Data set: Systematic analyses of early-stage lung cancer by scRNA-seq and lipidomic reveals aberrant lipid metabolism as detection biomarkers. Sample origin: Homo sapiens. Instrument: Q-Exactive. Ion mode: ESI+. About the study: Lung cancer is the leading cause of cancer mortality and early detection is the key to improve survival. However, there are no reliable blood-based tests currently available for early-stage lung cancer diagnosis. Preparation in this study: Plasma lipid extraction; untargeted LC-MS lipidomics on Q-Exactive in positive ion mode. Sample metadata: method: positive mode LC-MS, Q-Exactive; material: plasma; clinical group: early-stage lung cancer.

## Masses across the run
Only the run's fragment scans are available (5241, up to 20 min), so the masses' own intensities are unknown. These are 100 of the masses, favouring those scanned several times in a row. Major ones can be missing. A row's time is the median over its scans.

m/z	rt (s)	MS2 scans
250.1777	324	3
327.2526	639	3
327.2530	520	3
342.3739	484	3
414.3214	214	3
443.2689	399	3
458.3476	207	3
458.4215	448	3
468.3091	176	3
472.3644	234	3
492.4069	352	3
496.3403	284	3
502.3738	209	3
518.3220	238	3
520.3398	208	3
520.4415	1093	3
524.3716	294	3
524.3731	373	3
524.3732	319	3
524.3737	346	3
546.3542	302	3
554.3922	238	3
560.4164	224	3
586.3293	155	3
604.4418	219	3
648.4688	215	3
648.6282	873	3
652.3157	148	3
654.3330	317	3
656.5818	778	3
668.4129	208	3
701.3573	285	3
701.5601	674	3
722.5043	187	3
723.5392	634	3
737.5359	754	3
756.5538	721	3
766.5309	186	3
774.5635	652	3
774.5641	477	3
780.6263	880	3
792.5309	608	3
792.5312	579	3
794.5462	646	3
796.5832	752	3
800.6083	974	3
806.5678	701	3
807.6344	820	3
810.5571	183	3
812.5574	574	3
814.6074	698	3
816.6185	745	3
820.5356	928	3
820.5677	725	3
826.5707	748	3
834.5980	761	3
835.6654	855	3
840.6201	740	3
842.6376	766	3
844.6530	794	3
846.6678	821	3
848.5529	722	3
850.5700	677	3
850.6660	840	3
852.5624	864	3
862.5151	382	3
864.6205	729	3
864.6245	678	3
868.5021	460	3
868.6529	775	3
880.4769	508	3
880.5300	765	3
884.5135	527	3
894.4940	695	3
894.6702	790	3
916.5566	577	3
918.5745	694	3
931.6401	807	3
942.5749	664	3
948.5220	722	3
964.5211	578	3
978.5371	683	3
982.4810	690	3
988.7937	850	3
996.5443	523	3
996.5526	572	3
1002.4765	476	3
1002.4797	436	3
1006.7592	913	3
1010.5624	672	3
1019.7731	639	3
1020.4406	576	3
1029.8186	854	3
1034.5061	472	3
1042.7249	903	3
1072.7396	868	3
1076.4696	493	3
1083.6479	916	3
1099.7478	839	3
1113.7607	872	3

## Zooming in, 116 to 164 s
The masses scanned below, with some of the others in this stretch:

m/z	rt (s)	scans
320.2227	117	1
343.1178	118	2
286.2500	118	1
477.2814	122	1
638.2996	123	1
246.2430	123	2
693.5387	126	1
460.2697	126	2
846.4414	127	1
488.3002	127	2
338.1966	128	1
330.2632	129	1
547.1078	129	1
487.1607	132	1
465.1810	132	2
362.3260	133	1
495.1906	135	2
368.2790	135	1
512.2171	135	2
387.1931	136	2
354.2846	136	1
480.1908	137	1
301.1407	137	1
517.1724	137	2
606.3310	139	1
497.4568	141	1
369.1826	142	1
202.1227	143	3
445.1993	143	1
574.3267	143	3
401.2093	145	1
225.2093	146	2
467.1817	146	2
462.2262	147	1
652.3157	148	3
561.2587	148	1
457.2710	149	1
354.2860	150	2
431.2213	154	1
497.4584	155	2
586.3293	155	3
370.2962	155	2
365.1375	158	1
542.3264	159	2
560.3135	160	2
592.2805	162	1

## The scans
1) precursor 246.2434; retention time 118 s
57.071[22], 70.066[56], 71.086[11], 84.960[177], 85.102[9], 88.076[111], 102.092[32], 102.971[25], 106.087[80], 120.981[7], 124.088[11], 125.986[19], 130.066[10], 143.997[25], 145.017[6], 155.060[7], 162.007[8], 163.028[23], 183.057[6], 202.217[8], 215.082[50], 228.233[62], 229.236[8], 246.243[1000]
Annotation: Composition C14H32NO2+; not identified further. Estimated probability 0.92.
Peak assignments: m/z 57.071 C4H9+; m/z 71.086 C5H11+; m/z 85.102 C6H13+; m/z 202.217 C12H28NO+; m/z 228.233 C14H30NO+; m/z 246.243 C14H32NO2+ precursor

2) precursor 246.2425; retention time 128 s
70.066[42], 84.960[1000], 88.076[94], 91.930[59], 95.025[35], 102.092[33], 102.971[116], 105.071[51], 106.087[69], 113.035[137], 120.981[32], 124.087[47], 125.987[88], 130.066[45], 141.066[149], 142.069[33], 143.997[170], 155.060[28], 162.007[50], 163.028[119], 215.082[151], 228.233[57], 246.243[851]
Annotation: Composition C14H32NO2+; not identified further. This scan alone may not settle the call. Much of the strong signal is not assigned to this ion.

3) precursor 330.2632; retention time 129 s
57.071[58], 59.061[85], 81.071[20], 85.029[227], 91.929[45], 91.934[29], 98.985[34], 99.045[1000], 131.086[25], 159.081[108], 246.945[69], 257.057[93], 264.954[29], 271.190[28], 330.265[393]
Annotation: Composition C18H36NO4+; not identified further. Estimated probability 1.00. Likely class: Fatty Acyls.
Peak assignments: m/z 57.071 C4H9+; m/z 85.029 C4H5O2+; m/z 99.045 C5H7O2+; m/z 159.081 C11H11O+; m/z 330.265 C18H36NO4+ precursor

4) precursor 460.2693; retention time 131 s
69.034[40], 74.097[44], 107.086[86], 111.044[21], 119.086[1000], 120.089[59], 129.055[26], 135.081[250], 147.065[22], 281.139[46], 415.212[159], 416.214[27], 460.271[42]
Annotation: Neutral losses: C2H7N to 415.212. Small ions: 119.086 C9H11+, 107.086 C8H11+. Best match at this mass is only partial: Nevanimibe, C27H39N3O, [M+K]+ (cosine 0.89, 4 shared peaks).

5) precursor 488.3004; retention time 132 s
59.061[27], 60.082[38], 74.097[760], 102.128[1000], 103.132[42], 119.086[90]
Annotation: Tentative formulas, best first: C28H42NO6+ 0.61. Under C28H42NO6+: fragment formulas: 119.086 C9H11+, 102.128 C6H16N+, 74.097 C4H12N+.

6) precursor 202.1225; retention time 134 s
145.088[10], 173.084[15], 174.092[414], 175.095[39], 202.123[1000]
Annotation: Tentatively 6-ethoxy-2,4-dimethylquinoline, CCOc1ccc2nc(C)cc(C)c2c1 (C13H15NO, [M+H]+). Estimated probability 0.67.
Ranked candidates for C13H15NO [M+H]+: 6-ethoxy-2,4-dimethylquinoline, CCOc1ccc2nc(C)cc(C)c2c1 (0.67); not listed (0.33)
Peak assignments: m/z 174.092 C11H12NO+; m/z 202.123 C13H16NO+ precursor

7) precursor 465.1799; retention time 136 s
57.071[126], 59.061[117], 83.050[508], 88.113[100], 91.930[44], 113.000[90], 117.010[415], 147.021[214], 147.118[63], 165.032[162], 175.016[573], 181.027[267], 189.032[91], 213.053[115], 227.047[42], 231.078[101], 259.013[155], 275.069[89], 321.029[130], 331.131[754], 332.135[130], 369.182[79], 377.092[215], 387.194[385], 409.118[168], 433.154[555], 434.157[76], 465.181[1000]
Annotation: Neutral losses: CH4O to 433.154, C4H8 to 409.118. Small ions: 147.118 C11H15+, 88.113 C5H14N+, 59.061 C2H7N2+, 57.071 C4H9+.

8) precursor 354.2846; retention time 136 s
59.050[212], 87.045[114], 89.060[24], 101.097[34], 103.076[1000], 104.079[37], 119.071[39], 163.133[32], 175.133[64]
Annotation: Likely formula C17H36O6 ([M+NH4]+, ion C17H40NO6+). Estimated probability 0.95. Likely class: Organooxygen compounds.
Ranked candidates for C17H36O6 [M+NH4]+: CCCCOCCOCCOCOCCOCCOCCCC (0.42); not listed (0.58)
Peak assignments: m/z 59.050 C3H7O+; m/z 87.045 C4H7O2+; m/z 103.076 C5H11O2+; m/z 175.133 C9H19O3+

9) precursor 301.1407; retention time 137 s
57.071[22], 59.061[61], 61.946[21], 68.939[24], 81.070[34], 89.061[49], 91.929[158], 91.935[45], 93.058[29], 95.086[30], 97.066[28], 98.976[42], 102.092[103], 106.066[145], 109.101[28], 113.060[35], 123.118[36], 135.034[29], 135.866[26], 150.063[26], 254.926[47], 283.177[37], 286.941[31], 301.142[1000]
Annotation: Best ion formula, uncertain: C16H22NaO4+. The call may need more than this one scan.

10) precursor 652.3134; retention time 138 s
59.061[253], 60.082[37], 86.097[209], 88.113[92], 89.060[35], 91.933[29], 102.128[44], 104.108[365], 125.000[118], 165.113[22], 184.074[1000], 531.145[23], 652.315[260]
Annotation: Small ions: 104.108 C5H14NO+, 88.113 C5H14N+, 86.097 C5H12N+, 59.061 C2H7N2+. Often a marker: 104.108 (choline); isomers are possible.

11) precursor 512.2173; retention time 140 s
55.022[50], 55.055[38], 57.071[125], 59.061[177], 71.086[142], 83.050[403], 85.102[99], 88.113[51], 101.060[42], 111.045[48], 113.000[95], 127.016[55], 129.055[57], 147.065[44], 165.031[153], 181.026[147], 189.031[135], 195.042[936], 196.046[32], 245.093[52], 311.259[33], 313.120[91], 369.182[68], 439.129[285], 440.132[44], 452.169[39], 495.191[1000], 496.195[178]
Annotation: Neutral losses: NH3 to 495.191. Small ions: 88.113 C5H14N+, 85.102 C6H13+, 71.086 C5H11+, 59.061 C2H7N2+, 57.071 C4H9+. Tentative formulas, best first: C28H31N3NaO5+ 0.09.

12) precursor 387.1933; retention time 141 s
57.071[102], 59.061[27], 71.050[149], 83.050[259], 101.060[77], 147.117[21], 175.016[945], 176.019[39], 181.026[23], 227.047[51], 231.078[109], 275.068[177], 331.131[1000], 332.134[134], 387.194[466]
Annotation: Best ion formula, uncertain: C21H27N2O5+. Estimated probability 0.75.
Peak assignments: m/z 57.071 C4H9+; m/z 71.050 C4H7O+; m/z 83.050 C5H7O+; m/z 101.060 C5H9O2+; m/z 227.047 C12H7N2O3+; m/z 231.078 C12H11N2O3+; m/z 275.068 C13H11N2O5+; m/z 331.131 C17H19N2O5+; m/z 387.194 C21H27N2O5+ precursor

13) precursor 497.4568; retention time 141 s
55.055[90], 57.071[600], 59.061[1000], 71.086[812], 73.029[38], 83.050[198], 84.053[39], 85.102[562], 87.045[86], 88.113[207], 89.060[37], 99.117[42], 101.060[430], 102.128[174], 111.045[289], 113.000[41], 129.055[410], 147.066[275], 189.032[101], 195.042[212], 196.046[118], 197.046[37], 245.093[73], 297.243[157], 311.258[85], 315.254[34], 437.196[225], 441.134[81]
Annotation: Composition C31H61O4+; not identified further. Estimated probability 0.98.
Peak assignments: m/z 55.055 C4H7+; m/z 57.071 C4H9+; m/z 71.086 C5H11+; m/z 83.050 C5H7O+; m/z 85.102 C6H13+; m/z 87.045 C4H7O2+; m/z 99.117 C7H15+; m/z 101.060 C5H9O2+; m/z 111.045 C6H7O2+; m/z 129.055 C6H9O3+; m/z 147.066 C6H11O4+; m/z 297.243 C18H33O3+; m/z 311.258 C19H35O3+

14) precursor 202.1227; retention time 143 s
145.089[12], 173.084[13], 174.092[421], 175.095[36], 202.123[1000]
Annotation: Tentatively 6-ethoxy-2,4-dimethylquinoline, CCOc1ccc2nc(C)cc(C)c2c1 (C13H15NO, [M+H]+). Estimated probability 0.67.
Ranked candidates for C13H15NO [M+H]+: 6-ethoxy-2,4-dimethylquinoline, CCOc1ccc2nc(C)cc(C)c2c1 (0.67); not listed (0.33)
Peak assignments: m/z 174.092 C11H12NO+; m/z 202.123 C13H16NO+ precursor

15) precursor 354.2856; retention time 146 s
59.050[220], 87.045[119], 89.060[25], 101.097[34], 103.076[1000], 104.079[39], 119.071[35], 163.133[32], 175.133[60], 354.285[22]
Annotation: Likely formula C17H36O6 ([M+NH4]+, ion C17H40NO6+). Estimated probability 0.95. Likely class: Organooxygen compounds.
Ranked candidates for C17H36O6 [M+NH4]+: CCCCOCCOCCOCOCCOCCOCCCC (0.42); not listed (0.58)
Peak assignments: m/z 59.050 C3H7O+; m/z 87.045 C4H7O2+; m/z 103.076 C5H11O2+; m/z 175.133 C9H19O3+; m/z 354.285 C17H40NO6+ precursor

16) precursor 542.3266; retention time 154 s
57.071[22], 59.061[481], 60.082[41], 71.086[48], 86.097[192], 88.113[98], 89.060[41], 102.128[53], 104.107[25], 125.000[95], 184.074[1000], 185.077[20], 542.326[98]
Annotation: Level 3: LPC 20:5 | C28H48NO7P | [M+H]+.
Peak assignments: m/z 60.082 C3H10N+; m/z 71.086 C5H11+; m/z 86.097 C5H12N+; m/z 88.113 C5H14N+; m/z 102.128 C6H16N+; m/z 125.000 C2H6O4P+; m/z 184.074 C5H15NO4P+; m/z 542.326 C28H49NO7P+ precursor

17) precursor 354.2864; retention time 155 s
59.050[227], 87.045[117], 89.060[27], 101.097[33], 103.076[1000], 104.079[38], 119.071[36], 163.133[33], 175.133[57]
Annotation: Likely formula C17H36O6 ([M+NH4]+, ion C17H40NO6+). Estimated probability 0.95. Likely class: Organooxygen compounds.
Ranked candidates for C17H36O6 [M+NH4]+: CCCCOCCOCCOCOCCOCCOCCCC (0.42); not listed (0.58)
Peak assignments: m/z 59.050 C3H7O+; m/z 87.045 C4H7O2+; m/z 103.076 C5H11O2+; m/z 175.133 C9H19O3+

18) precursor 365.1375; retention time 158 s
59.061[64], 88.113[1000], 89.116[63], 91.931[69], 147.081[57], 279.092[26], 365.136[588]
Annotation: Small ions: 88.113 C5H14N+, 59.061 C2H7N2+. Tentative formulas, best first: C14H25N2O7S+ 0.15.

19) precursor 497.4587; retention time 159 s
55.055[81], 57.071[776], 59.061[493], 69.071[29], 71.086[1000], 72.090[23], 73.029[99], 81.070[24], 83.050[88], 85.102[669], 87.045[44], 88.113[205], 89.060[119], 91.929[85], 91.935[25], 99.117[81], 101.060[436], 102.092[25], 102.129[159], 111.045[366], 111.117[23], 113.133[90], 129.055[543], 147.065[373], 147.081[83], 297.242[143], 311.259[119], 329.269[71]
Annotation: Composition C31H61O4+; not identified further. Estimated probability 0.99. Likely class: Fatty Acyls.
Peak assignments: m/z 55.055 C4H7+; m/z 57.071 C4H9+; m/z 71.086 C5H11+; m/z 73.029 C3H5O2+; m/z 83.050 C5H7O+; m/z 85.102 C6H13+; m/z 87.045 C4H7O2+; m/z 99.117 C7H15+; m/z 101.060 C5H9O2+; m/z 111.045 C6H7O2+; m/z 113.133 C8H17+; m/z 129.055 C6H9O3+; m/z 147.065 C6H11O4+; m/z 147.081 C10H11O+; m/z 297.242 C18H33O3+; m/z 311.259 C19H35O3+; m/z 329.269 C19H37O4+

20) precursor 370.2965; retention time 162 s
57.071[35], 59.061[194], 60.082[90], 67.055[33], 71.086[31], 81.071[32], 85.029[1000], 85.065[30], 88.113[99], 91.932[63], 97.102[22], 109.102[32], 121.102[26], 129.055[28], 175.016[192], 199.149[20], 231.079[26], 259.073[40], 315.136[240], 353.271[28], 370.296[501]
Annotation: Composition C21H40NO4+; not identified further. Estimated probability 0.97. Likely class: Fatty Acyls.
Peak assignments: m/z 60.082 C3H10N+; m/z 85.029 C4H5O2+; m/z 88.113 C5H14N+; m/z 370.296 C21H40NO4+ precursor

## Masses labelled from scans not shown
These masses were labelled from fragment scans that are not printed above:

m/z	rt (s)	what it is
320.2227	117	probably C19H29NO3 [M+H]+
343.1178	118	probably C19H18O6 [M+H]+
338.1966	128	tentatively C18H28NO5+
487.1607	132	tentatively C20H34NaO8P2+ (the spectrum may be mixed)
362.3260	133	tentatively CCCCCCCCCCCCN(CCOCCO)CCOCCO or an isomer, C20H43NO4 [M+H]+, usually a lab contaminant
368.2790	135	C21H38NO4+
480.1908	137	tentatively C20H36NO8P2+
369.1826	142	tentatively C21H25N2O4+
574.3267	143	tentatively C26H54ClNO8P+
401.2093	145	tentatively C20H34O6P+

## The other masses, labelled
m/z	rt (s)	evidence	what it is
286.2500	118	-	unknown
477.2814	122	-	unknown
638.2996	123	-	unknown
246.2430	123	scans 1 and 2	C14H32NO2+
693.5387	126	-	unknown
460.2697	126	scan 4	unknown
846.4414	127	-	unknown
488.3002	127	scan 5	unknown
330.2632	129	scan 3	C18H36NO4+
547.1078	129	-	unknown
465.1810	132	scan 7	unknown
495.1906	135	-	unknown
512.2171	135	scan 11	unknown
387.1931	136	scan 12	tentatively C21H27N2O5+
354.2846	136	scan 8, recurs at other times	probably C17H36O6 [M+NH4]+ (perhaps background, or a peak's tail)
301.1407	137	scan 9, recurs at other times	tentatively C16H22NaO4+ (perhaps background, or a peak's tail)
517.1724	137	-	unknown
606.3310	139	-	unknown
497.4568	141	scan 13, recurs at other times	C31H61O4+ (perhaps background, or a peak's tail)
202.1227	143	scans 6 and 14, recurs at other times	tentatively 6-ethoxy-2,4-dimethylquinoline, C13H15NO [M+H]+ (perhaps background, or a peak's tail)
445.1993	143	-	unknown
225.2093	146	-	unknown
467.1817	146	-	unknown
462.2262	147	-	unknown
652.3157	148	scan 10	unknown
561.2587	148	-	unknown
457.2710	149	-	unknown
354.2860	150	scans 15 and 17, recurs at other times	probably C17H36O6 [M+NH4]+ (perhaps background, or a peak's tail)
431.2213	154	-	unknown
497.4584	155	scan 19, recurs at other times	C31H61O4+ (perhaps background, or a peak's tail)
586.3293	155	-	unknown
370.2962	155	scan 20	C21H40NO4+
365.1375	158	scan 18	unknown
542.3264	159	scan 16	LPC 20:5, C28H48NO7P [M+H]+
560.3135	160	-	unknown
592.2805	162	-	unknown